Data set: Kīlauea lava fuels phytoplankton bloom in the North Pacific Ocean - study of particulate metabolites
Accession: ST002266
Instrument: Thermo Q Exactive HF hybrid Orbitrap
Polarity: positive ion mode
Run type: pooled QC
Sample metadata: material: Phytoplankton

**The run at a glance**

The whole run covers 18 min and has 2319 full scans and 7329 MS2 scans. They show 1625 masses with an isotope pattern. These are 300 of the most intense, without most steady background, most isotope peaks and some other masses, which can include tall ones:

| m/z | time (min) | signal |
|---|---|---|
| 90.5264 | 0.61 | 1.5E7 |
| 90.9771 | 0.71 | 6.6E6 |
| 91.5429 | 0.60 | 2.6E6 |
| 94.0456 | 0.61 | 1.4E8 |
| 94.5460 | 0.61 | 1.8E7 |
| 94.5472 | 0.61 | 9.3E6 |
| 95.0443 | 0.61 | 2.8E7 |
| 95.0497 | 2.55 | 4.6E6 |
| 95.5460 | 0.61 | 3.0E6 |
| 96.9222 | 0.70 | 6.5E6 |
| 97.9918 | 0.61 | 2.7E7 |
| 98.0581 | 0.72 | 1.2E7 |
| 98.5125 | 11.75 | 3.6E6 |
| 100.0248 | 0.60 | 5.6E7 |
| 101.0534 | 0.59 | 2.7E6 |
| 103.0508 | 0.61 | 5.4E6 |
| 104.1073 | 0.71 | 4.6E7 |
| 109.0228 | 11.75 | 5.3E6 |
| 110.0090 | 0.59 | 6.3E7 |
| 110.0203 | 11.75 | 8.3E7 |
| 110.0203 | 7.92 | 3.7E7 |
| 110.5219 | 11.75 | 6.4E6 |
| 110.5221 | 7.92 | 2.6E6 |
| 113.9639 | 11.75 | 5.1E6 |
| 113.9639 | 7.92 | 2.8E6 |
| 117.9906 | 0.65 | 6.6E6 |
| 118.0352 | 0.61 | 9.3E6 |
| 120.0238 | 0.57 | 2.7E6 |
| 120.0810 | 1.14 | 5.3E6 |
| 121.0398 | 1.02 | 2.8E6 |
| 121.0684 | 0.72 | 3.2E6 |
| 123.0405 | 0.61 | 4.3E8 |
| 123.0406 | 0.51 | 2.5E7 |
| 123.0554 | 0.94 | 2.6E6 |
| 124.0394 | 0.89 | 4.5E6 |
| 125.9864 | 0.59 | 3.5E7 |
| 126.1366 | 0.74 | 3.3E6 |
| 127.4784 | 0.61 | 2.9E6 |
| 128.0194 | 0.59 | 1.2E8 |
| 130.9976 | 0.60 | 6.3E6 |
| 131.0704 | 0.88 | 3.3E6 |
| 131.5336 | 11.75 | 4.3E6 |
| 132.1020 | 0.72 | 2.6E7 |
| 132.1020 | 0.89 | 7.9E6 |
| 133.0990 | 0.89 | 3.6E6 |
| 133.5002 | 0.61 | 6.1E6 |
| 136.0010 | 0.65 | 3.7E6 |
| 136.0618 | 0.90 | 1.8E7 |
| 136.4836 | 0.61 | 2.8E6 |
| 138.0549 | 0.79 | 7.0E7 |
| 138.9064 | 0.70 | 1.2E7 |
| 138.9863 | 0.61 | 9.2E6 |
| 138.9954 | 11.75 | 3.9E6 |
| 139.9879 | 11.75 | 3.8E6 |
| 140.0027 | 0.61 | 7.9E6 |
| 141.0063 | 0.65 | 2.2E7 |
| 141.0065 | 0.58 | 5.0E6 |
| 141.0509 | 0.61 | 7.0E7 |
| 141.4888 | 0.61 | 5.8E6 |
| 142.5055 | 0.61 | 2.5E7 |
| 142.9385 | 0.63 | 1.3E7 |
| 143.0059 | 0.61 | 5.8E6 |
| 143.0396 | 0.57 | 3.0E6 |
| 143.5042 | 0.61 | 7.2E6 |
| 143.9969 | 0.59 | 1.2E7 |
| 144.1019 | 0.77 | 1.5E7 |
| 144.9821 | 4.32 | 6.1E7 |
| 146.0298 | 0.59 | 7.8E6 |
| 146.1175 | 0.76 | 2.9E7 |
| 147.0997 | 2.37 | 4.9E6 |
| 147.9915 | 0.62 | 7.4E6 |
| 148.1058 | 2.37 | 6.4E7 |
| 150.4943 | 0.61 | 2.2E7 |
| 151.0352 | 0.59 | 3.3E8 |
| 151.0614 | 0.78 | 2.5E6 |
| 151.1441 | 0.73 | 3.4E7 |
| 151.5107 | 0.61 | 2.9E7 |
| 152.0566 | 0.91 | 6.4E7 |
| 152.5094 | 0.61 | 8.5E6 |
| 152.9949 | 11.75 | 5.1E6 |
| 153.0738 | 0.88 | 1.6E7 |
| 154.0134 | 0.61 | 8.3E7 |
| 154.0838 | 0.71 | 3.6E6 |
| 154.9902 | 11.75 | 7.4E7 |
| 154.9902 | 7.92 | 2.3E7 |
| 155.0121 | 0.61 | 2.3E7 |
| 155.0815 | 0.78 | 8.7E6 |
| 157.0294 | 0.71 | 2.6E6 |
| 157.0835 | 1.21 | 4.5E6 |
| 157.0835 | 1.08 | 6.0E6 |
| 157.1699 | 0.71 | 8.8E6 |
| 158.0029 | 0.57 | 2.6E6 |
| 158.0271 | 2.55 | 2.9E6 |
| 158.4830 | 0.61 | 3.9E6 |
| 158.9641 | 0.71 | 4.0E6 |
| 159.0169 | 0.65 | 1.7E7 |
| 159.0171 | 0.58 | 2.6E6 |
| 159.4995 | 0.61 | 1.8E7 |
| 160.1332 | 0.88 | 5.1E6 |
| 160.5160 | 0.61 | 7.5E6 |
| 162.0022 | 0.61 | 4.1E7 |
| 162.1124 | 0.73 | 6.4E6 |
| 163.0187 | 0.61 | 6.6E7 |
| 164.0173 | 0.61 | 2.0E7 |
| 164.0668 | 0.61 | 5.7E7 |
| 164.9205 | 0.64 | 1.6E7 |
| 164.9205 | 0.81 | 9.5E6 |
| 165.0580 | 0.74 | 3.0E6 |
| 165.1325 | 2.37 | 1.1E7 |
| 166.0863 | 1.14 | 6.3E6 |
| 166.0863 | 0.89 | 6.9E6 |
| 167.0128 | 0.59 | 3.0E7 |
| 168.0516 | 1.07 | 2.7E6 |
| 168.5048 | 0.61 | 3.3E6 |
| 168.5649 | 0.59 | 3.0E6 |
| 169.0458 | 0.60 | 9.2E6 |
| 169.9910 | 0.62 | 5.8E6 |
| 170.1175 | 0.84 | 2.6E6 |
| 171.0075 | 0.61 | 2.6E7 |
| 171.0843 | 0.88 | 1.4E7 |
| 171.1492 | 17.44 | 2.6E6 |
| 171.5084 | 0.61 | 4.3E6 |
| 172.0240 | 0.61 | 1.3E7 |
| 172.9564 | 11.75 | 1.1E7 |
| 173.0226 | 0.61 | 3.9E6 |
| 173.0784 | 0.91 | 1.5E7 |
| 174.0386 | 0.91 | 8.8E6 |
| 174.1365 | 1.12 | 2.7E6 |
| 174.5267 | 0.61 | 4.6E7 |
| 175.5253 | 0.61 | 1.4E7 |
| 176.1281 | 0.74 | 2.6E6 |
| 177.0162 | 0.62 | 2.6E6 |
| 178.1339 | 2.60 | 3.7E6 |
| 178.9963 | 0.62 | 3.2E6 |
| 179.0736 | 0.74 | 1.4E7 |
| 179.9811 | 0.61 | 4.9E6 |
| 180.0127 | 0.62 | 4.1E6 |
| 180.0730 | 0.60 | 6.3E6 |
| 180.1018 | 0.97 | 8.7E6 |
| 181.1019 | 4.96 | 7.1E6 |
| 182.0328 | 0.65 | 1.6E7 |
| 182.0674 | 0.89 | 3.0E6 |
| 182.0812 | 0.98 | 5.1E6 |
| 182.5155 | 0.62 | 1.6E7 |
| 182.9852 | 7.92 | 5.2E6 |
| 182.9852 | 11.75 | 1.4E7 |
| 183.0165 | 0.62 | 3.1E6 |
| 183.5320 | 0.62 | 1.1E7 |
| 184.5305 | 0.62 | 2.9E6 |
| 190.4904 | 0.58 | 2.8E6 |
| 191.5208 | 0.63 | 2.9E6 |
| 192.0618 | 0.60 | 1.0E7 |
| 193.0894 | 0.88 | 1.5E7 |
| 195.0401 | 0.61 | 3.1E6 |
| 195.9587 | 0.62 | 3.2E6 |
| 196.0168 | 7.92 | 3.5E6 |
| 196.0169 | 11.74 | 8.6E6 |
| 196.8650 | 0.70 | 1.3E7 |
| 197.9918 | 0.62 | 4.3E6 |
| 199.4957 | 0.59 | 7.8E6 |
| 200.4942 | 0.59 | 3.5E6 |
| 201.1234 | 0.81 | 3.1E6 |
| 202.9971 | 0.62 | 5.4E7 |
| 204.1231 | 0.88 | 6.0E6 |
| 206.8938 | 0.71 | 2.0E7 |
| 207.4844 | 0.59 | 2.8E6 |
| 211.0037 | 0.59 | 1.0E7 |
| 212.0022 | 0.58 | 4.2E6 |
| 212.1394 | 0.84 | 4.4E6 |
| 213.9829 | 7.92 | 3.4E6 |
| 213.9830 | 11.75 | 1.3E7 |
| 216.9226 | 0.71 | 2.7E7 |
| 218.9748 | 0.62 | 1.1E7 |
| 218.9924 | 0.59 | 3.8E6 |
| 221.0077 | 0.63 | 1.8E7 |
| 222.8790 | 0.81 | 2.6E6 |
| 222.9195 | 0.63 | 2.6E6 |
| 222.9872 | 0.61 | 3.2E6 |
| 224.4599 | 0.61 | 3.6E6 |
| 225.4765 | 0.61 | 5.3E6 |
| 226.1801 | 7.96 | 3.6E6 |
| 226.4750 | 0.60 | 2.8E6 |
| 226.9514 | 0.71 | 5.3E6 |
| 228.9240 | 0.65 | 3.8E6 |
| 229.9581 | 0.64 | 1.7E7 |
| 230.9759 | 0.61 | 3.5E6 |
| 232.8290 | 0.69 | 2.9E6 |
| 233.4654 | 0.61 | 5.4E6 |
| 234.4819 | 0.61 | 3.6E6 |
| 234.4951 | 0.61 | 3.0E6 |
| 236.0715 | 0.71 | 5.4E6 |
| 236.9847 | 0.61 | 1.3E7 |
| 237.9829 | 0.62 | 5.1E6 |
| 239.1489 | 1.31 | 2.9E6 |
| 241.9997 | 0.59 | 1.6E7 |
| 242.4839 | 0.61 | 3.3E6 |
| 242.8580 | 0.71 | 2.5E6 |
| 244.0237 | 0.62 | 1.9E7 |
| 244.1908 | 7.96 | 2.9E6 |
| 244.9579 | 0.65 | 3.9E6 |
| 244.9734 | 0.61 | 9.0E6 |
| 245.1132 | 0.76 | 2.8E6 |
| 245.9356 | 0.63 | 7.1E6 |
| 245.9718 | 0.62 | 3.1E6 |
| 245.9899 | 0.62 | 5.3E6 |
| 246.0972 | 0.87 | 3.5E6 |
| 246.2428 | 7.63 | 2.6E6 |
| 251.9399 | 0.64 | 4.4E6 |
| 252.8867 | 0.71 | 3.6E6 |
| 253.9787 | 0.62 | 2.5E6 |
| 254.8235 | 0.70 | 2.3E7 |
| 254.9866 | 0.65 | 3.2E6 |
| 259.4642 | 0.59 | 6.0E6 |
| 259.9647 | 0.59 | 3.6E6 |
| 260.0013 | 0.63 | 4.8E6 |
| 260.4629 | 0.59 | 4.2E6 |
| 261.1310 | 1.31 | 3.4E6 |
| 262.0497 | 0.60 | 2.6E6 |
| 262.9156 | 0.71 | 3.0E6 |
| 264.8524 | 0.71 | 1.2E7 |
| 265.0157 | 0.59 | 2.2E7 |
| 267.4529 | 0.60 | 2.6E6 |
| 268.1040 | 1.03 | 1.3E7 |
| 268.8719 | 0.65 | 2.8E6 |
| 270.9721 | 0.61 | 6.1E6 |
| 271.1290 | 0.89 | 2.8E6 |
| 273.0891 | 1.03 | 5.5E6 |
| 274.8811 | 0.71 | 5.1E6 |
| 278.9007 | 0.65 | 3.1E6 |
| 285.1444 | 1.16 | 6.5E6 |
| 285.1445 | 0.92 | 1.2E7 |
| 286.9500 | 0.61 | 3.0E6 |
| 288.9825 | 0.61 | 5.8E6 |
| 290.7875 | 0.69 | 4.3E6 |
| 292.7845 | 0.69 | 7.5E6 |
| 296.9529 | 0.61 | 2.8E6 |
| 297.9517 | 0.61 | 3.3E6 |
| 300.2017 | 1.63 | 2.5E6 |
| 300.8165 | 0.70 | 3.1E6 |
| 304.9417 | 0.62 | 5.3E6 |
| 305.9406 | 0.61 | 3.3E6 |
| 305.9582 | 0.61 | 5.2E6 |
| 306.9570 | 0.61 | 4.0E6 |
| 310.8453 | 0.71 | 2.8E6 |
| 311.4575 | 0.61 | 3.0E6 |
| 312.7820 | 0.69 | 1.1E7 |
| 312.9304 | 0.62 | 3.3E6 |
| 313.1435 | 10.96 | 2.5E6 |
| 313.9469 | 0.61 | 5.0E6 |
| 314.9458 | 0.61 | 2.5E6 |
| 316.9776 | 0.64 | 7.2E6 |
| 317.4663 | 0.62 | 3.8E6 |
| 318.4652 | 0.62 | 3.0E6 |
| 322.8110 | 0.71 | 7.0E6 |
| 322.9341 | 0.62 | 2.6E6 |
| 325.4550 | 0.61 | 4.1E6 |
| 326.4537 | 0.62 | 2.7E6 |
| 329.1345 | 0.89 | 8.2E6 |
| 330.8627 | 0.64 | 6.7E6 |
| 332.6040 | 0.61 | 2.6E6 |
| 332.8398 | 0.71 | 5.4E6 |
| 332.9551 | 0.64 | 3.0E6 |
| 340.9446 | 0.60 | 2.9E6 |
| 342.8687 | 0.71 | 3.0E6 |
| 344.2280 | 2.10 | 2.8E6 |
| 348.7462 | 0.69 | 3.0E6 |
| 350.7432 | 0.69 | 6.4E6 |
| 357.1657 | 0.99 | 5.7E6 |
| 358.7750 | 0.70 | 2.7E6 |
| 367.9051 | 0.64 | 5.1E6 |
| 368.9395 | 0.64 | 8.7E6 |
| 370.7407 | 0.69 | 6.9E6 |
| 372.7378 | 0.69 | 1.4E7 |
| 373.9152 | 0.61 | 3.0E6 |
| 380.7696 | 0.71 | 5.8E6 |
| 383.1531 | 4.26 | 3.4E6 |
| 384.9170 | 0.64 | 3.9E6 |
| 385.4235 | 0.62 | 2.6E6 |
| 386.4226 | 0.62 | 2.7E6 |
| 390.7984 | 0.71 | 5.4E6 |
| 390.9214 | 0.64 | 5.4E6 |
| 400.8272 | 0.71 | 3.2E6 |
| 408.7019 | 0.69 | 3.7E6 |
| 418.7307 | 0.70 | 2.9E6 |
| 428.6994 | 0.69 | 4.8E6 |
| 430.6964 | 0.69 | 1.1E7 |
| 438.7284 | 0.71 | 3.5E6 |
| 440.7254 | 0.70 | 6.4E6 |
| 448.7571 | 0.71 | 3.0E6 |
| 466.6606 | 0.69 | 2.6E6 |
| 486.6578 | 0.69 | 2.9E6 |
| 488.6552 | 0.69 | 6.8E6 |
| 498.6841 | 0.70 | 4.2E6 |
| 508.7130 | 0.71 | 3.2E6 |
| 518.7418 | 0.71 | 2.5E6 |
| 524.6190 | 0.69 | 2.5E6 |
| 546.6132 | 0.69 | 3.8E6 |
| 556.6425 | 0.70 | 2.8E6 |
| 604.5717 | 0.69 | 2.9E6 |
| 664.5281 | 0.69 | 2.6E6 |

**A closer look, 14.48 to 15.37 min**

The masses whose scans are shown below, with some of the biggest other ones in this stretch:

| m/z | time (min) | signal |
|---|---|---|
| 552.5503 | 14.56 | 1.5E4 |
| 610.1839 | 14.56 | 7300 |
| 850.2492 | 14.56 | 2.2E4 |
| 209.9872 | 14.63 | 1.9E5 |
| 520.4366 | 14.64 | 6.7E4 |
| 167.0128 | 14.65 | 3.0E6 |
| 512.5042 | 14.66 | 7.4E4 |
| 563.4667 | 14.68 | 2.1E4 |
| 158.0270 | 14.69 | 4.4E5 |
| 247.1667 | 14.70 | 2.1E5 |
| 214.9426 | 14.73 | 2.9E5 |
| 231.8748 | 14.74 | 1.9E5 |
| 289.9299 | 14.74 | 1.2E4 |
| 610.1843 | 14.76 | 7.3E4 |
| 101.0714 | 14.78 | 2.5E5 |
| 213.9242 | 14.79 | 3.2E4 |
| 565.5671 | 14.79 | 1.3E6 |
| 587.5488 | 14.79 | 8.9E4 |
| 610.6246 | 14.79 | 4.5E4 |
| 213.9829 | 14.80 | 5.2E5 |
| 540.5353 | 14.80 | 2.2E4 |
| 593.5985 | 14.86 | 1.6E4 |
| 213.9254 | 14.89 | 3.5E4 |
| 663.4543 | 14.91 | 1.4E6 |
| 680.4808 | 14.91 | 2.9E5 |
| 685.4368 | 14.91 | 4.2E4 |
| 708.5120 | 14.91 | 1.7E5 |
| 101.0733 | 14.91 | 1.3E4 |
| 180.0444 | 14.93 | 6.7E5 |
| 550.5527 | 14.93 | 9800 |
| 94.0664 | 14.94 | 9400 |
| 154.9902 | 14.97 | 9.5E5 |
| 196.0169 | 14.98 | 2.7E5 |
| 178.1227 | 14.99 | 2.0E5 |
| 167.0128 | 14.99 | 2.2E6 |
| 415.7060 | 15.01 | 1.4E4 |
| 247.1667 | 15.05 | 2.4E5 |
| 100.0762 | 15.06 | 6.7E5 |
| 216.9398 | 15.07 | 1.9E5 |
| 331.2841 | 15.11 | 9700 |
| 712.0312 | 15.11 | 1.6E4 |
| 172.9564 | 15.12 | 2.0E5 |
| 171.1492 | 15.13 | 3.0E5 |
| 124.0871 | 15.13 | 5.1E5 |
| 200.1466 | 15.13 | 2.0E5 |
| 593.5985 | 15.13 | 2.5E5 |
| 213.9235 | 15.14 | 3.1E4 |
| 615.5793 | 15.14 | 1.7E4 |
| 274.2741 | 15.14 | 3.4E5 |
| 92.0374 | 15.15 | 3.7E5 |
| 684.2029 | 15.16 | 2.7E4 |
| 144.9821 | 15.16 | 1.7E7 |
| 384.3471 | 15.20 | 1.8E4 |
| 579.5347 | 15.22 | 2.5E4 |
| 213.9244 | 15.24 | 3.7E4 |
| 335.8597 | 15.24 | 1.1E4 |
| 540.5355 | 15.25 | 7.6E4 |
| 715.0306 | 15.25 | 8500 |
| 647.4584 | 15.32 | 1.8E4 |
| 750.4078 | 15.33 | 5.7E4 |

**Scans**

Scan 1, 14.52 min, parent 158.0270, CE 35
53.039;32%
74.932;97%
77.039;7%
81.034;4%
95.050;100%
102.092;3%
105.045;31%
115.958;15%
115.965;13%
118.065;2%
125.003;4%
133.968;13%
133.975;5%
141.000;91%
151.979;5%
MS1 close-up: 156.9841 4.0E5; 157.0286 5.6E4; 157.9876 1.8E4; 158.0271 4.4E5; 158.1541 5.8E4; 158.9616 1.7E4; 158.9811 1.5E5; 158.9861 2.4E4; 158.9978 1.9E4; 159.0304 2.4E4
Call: Composition C6H8NO2S+; not identified further. Likely class: Benzene and substituted derivatives.
Peak formulas, by exact mass:
- 141.000 C6H5O2S+ (NH3 lost)
- 95.050 C6H7O+ (HNOS lost)
- 77.039 C6H5+ (H3NO2S lost)
- 53.039 C4H5+

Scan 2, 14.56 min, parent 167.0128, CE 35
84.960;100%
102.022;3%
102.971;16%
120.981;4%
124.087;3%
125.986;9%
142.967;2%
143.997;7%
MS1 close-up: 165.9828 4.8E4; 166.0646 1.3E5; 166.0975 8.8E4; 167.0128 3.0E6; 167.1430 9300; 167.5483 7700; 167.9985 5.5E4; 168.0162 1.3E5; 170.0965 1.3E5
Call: Likely inorganic or metal-containing ion.

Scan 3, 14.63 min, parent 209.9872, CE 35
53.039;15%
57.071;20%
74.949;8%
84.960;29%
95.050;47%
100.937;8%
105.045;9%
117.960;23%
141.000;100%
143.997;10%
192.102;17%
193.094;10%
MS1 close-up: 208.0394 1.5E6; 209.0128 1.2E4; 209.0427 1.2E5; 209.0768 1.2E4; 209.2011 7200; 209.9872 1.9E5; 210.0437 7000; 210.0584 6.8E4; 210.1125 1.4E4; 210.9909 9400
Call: Formula: undetermined. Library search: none.

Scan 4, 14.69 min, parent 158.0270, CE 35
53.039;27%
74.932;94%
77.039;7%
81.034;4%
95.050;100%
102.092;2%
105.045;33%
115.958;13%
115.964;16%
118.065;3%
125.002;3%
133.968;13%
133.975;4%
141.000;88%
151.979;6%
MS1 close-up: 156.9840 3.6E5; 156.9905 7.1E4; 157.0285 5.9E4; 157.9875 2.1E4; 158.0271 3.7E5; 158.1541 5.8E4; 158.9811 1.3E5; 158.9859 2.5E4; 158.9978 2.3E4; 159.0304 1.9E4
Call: Composition C6H8NO2S+; not identified further. Likely class: Benzene and substituted derivatives.
Peak formulas, by exact mass:
- 141.000 C6H5O2S+ (NH3 lost)
- 95.050 C6H7O+ (HNOS lost)
- 81.034 C5H5O+ (CH3NOS lost)
- 77.039 C6H5+ (H3NO2S lost)
- 53.039 C4H5+

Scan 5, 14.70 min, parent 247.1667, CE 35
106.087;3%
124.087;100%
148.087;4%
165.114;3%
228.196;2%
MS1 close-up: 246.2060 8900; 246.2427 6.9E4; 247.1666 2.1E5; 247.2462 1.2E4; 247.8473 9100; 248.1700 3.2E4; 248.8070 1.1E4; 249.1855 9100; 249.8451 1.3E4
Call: Composition C12H19N6+; not identified further.
Peak formulas, by exact mass:
- 124.087 C6H10N3+

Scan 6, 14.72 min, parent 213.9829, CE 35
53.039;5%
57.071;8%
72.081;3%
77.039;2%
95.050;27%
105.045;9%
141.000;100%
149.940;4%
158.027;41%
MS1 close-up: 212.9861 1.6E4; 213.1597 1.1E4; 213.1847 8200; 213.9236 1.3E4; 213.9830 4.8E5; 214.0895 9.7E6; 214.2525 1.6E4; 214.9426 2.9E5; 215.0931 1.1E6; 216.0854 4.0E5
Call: Formula: undetermined. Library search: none. The spectrum may be mixed.

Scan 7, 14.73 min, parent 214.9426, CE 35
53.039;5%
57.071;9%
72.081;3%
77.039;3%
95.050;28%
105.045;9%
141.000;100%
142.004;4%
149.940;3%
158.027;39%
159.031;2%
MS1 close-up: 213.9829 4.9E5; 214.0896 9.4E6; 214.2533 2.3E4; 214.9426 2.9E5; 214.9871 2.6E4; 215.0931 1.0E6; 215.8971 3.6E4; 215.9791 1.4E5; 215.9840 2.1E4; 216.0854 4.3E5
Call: Formula: undetermined. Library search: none. The spectrum may be mixed.

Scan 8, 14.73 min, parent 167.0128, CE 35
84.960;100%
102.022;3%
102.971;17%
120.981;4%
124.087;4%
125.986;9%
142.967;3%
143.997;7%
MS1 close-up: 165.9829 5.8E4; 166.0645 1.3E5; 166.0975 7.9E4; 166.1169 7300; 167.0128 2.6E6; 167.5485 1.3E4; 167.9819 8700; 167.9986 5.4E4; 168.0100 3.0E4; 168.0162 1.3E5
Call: Probably not a sample metabolite as such: calcium adduct ion, CaC5H7N2O2+.

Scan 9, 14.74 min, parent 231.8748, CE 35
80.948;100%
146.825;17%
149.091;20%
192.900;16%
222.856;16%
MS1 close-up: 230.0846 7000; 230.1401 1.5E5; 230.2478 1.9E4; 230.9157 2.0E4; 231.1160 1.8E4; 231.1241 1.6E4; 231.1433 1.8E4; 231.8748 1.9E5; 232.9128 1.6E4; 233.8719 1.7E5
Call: Likely inorganic or metal-containing ion.

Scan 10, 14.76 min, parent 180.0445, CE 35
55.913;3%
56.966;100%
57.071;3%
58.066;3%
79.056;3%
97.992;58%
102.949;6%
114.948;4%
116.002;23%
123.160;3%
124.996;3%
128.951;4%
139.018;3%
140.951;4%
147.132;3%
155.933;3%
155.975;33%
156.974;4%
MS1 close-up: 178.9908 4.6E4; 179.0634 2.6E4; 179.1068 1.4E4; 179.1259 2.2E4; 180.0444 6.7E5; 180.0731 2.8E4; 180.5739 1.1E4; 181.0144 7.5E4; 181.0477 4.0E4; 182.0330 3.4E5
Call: Probably not a sample metabolite as such: calcium adduct ion, CaC6H10N3O+. This scan alone may not settle the call.

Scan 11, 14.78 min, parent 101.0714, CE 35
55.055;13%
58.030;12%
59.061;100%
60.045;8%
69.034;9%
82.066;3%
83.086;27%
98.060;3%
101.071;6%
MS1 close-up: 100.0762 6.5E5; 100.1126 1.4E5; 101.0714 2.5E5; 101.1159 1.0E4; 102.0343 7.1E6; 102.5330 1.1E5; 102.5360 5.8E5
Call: C4H9N2O+; most likely C4H8N2O as [M+H]+. No structure assigned. Likely class: Carboxylic acids and derivatives.
Peak formulas, by exact mass:
- 101.071 C4H9N2O+ (precursor)
- 60.045 C2H6NO+ (C2H3N lost)
- 59.061 C2H7N2+ (C2H2O lost)
- 58.030 C2H4NO+ (C2H5N lost)
Candidates for C4H8N2O [M+H]+, with the chance of each:
- CC(=O)N(C)C=N (in silico): 20%
- something else: 80%

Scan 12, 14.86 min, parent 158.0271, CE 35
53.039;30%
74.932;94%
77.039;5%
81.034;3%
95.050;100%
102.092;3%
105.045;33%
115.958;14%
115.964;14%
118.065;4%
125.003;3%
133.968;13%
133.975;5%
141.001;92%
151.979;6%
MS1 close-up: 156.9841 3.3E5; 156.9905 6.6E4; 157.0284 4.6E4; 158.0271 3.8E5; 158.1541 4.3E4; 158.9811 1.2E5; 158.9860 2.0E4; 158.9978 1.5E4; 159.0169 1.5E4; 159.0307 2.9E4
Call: Composition C6H8NO2S+; not identified further. Likely class: Benzene and substituted derivatives.
Peak formulas, by exact mass:
- 141.001 C6H5O2S+ (NH3 lost)
- 95.050 C6H7O+ (HNOS lost)
- 77.039 C6H5+ (H3NO2S lost)
- 53.039 C4H5+

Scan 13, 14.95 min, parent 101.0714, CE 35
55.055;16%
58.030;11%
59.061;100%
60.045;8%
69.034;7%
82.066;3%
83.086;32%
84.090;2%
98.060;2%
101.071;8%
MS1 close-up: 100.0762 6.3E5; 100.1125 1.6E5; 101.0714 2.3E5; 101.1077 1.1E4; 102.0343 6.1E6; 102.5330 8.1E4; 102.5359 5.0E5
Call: C4H9N2O+; most likely C4H8N2O as [M+H]+. No structure assigned. Likely class: Carboxylic acids and derivatives.
Peak formulas, by exact mass:
- 101.071 C4H9N2O+ (precursor)
- 60.045 C2H6NO+ (C2H3N lost)
- 59.061 C2H7N2+ (C2H2O lost)
- 58.030 C2H4NO+ (C2H5N lost)
Candidates for C4H8N2O [M+H]+, with the chance of each:
- CC(=O)N(C)C=N (in silico): 20%
- something else: 80%

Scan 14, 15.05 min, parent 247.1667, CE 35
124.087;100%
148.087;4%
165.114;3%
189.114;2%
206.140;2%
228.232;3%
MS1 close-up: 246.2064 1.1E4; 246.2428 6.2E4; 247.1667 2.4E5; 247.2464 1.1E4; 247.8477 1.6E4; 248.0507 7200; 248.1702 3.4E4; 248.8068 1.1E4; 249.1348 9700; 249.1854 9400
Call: Composition C12H19N6+; not identified further.
Peak formulas, by exact mass:
- 124.087 C6H10N3+

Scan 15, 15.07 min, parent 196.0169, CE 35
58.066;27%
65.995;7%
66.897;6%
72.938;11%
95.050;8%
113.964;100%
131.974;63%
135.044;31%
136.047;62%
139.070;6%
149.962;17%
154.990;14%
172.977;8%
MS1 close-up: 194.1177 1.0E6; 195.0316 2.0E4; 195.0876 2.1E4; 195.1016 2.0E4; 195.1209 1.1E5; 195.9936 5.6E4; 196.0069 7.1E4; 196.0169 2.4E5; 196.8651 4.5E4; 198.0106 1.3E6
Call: Likely inorganic or metal-containing ion.

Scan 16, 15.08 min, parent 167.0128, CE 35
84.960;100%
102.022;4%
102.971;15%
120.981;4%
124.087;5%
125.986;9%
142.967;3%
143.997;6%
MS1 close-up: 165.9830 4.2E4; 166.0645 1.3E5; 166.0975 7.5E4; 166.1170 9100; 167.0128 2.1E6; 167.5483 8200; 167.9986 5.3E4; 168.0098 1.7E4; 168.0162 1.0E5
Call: Likely inorganic or metal-containing ion.

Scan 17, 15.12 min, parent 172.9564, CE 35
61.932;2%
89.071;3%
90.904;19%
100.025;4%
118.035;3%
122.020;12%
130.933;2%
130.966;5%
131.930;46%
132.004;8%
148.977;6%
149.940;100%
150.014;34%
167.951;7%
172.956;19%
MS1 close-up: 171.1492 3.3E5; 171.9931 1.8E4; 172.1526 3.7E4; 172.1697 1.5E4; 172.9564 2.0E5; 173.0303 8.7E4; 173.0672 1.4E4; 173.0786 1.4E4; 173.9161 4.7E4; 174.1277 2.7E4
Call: Likely inorganic or metal-containing ion.

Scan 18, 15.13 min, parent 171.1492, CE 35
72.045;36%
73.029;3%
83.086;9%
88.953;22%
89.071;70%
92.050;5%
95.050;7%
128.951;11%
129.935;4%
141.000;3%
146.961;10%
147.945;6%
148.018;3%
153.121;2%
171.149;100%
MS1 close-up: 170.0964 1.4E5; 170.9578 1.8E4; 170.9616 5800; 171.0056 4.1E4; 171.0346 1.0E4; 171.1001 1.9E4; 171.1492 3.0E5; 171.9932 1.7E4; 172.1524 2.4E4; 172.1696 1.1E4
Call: C9H19N2O+; most likely C9H18N2O as [M+H]+. No structure assigned. This scan alone may not settle the call.
Peak formulas, by exact mass:
- 171.149 C9H19N2O+ (precursor)
- 92.050 C6H6N+
- 89.071 C3H9N2O+ (C6H10 lost)
- 83.086 C6H11+ (C3H8N2O lost)
- 72.045 C3H6NO+ (C6H13N lost)
Candidates for C9H18N2O [M+H]+, with the chance of each:
- 3-Cyclohexyl-1,1-dimethylurea, CN(C)C(=O)NC1CCCCC1: 32%
- something else: 68%

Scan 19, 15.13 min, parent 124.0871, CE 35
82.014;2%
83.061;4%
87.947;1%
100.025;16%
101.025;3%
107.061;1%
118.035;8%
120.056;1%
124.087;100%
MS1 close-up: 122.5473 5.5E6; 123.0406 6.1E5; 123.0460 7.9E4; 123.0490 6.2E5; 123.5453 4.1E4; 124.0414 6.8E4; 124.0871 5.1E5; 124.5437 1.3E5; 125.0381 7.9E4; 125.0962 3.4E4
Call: Composition C6H10N3+; not identified further.

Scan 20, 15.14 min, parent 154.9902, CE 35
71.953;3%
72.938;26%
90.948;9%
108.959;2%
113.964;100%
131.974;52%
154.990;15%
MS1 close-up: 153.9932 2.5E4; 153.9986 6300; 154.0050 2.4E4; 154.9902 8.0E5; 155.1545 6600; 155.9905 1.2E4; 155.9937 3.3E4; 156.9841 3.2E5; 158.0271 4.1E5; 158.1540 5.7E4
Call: Likely inorganic or metal-containing ion.

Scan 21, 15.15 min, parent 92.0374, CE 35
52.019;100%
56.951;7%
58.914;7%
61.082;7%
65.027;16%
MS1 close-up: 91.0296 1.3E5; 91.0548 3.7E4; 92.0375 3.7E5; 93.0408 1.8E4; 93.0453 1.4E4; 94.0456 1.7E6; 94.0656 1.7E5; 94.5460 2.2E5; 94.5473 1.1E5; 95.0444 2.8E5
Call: Losses from the precursor: HCN to 65.027. Formula: undetermined. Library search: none.

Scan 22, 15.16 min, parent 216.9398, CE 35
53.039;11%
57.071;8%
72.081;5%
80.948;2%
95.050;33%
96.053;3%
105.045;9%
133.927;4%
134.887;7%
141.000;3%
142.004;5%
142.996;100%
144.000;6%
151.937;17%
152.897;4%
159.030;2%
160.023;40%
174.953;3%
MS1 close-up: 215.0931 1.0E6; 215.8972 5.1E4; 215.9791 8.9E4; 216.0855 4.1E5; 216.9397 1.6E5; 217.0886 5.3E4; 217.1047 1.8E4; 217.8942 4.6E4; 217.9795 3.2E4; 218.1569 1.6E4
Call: Formula: undetermined. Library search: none.

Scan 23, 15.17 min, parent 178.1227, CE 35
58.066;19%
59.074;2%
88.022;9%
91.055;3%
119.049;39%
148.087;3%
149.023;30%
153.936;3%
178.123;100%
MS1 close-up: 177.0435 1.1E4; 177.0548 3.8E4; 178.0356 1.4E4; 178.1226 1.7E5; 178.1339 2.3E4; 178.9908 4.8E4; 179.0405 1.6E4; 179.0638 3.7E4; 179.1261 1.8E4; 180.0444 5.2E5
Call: C11H16NO+; most likely C11H16NO as [M]+. No structure assigned.
Peak formulas, by exact mass:
- 178.123 C11H16NO+ (precursor)
- 119.049 C8H7O+ (C3H9N lost)
- 91.055 C7H7+ (C4H9NO lost)
- 58.066 C3H8N+

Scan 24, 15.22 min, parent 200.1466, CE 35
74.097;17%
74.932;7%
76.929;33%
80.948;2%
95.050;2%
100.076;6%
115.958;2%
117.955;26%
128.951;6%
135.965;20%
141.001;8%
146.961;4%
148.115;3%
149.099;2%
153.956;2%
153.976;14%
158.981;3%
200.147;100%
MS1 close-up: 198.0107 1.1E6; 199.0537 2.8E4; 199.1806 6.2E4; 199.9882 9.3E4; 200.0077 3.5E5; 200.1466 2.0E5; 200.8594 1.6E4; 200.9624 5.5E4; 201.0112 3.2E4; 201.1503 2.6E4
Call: Formula: undetermined. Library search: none. The spectrum may be mixed.

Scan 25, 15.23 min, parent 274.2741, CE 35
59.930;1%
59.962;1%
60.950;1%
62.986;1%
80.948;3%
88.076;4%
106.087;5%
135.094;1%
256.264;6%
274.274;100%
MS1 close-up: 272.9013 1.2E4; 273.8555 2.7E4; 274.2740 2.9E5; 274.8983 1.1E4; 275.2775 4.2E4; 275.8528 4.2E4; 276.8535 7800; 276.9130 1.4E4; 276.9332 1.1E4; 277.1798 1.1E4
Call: [M+H]+ of C16H35NO2; a weak lead is Lauryldiethanolamine, CCCCCCCCCCCCN(CCO)CCO or something close to it.
Peak formulas, by exact mass:
- 274.274 C16H36NO2+ (precursor)
- 256.264 C16H34NO+ (H2O lost)
- 106.087 C4H12NO2+
- 88.076 C4H10NO+

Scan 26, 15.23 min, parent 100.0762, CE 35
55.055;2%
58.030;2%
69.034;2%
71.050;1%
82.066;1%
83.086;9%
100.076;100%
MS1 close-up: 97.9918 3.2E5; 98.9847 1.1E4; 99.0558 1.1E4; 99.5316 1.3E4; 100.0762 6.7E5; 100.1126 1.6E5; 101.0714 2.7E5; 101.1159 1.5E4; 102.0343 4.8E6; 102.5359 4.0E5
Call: Tentative composition C5H10NO+.

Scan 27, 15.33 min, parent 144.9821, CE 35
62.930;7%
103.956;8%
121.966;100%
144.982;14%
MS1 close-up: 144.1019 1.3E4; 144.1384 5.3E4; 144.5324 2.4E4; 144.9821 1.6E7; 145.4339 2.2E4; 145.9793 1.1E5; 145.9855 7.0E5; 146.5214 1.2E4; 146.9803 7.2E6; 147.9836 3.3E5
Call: Likely inorganic or metal-containing ion.

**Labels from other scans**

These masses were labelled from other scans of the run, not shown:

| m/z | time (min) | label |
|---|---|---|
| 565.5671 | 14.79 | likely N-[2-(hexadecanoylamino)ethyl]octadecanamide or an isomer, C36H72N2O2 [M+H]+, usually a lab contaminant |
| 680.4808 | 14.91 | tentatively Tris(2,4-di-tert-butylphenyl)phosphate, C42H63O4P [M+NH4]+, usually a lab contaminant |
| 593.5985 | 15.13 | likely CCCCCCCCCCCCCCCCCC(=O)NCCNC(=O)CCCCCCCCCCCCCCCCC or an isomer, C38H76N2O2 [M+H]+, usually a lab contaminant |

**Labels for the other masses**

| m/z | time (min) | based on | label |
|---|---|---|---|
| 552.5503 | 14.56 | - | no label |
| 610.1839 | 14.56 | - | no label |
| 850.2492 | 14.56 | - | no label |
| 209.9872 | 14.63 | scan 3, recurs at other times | no label (perhaps background, or a peak's tail) |
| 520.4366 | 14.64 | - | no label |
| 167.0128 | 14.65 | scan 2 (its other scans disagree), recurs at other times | probably an inorganic or metal-containing ion (perhaps background, or a peak's tail) |
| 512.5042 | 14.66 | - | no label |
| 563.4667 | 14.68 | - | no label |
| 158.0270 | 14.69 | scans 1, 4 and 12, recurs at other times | C6H8NO2S+ (perhaps background, or a peak's tail) |
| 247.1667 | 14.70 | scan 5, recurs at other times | C12H19N6+ (perhaps background, or a peak's tail) |
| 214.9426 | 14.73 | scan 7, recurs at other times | no label (perhaps background, or a peak's tail) |
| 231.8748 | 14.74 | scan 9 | probably an inorganic or metal-containing ion |
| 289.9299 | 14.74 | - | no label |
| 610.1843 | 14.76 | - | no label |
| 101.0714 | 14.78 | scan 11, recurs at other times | probably C4H8N2O [M+H]+ (perhaps background, or a peak's tail) |
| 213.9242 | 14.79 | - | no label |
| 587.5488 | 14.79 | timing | probably [M+Na]+ of the molecule that gives 565.5671 (likely N-[2-(hexadecanoylamino)ethyl]octadecanamide or an isomer), usually a lab contaminant |
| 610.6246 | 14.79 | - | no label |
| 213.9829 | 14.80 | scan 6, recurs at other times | no label (perhaps background, or a peak's tail) |
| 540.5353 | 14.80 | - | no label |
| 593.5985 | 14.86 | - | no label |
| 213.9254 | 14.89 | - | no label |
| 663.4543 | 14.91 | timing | probably [M+H]+ of the molecule that gives 680.4808 (tentatively Tris(2,4-di-tert-butylphenyl)phosphate), usually a lab contaminant |
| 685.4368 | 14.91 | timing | probably [M+Na]+ of the molecule that gives 680.4808 (tentatively Tris(2,4-di-tert-butylphenyl)phosphate), usually a lab contaminant |
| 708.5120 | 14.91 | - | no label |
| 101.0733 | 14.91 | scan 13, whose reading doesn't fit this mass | no label |
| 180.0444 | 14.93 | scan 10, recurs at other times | probably a calcium adduct ion (perhaps background, or a peak's tail) |
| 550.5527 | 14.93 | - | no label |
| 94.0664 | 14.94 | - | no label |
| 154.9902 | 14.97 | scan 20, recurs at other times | probably an inorganic or metal-containing ion (perhaps background, or a peak's tail) |
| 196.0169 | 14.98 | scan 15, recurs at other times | probably an inorganic or metal-containing ion (perhaps background, or a peak's tail) |
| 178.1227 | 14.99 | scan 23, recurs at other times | probably C11H16NO [M]+ (perhaps background, or a peak's tail) |
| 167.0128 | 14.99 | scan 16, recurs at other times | probably an inorganic or metal-containing ion (perhaps background, or a peak's tail) |
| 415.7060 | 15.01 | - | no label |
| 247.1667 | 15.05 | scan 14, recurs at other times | C12H19N6+ (perhaps background, or a peak's tail) |
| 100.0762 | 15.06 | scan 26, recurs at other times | tentatively C5H10NO+ (perhaps background, or a peak's tail) |
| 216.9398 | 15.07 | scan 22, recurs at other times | no label (perhaps background, or a peak's tail) |
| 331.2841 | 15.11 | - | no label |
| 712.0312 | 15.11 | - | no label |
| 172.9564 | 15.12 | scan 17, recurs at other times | probably an inorganic or metal-containing ion (perhaps background, or a peak's tail) |
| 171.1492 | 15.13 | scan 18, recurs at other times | probably C9H18N2O [M+H]+ (perhaps background, or a peak's tail) |
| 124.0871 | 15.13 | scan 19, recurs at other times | probably C6H10N3+ (perhaps background, or a peak's tail) |
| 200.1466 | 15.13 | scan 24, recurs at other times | no label (perhaps background, or a peak's tail) |
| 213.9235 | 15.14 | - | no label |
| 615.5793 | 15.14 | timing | probably [M+Na]+ of the molecule that gives 593.5985 (C38H76N2O2), usually a lab contaminant |
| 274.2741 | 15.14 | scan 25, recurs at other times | tentatively Lauryldiethanolamine or an isomer, C16H35NO2 [M+H]+, usually a lab contaminant (perhaps background, or a peak's tail) |
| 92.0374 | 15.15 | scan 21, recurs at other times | no label (perhaps background, or a peak's tail) |
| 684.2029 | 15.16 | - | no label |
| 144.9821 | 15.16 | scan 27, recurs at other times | probably an inorganic or metal-containing ion (perhaps background, or a peak's tail) |
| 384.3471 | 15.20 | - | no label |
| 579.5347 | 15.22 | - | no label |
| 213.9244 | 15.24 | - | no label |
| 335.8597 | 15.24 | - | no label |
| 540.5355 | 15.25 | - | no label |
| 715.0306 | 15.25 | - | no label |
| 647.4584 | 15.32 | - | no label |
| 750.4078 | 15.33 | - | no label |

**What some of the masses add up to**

- At 14.79 min, 2 masses probably come from one molecule, likely N-[2-(hexadecanoylamino)ethyl]octadecanamide or an isomer (C36H72N2O2), usually a lab contaminant: 565.5671 [M+H]+ and 587.5488 [M+Na]+.
- At 14.91 min, 3 masses probably come from one molecule, tentatively Tris(2,4-di-tert-butylphenyl)phosphate (C42H63O4P), usually a lab contaminant: 680.4808 [M+NH4]+, 663.4543 [M+H]+ and 685.4368 [M+Na]+.
- At 15.13 min, 2 masses probably come from one molecule, likely CCCCCCCCCCCCCCCCCC(=O)NCCNC(=O)CCCCCCCCCCCCCCCCC or an isomer (C38H76N2O2), usually a lab contaminant: 593.5985 [M+H]+ and 615.5793 [M+Na]+.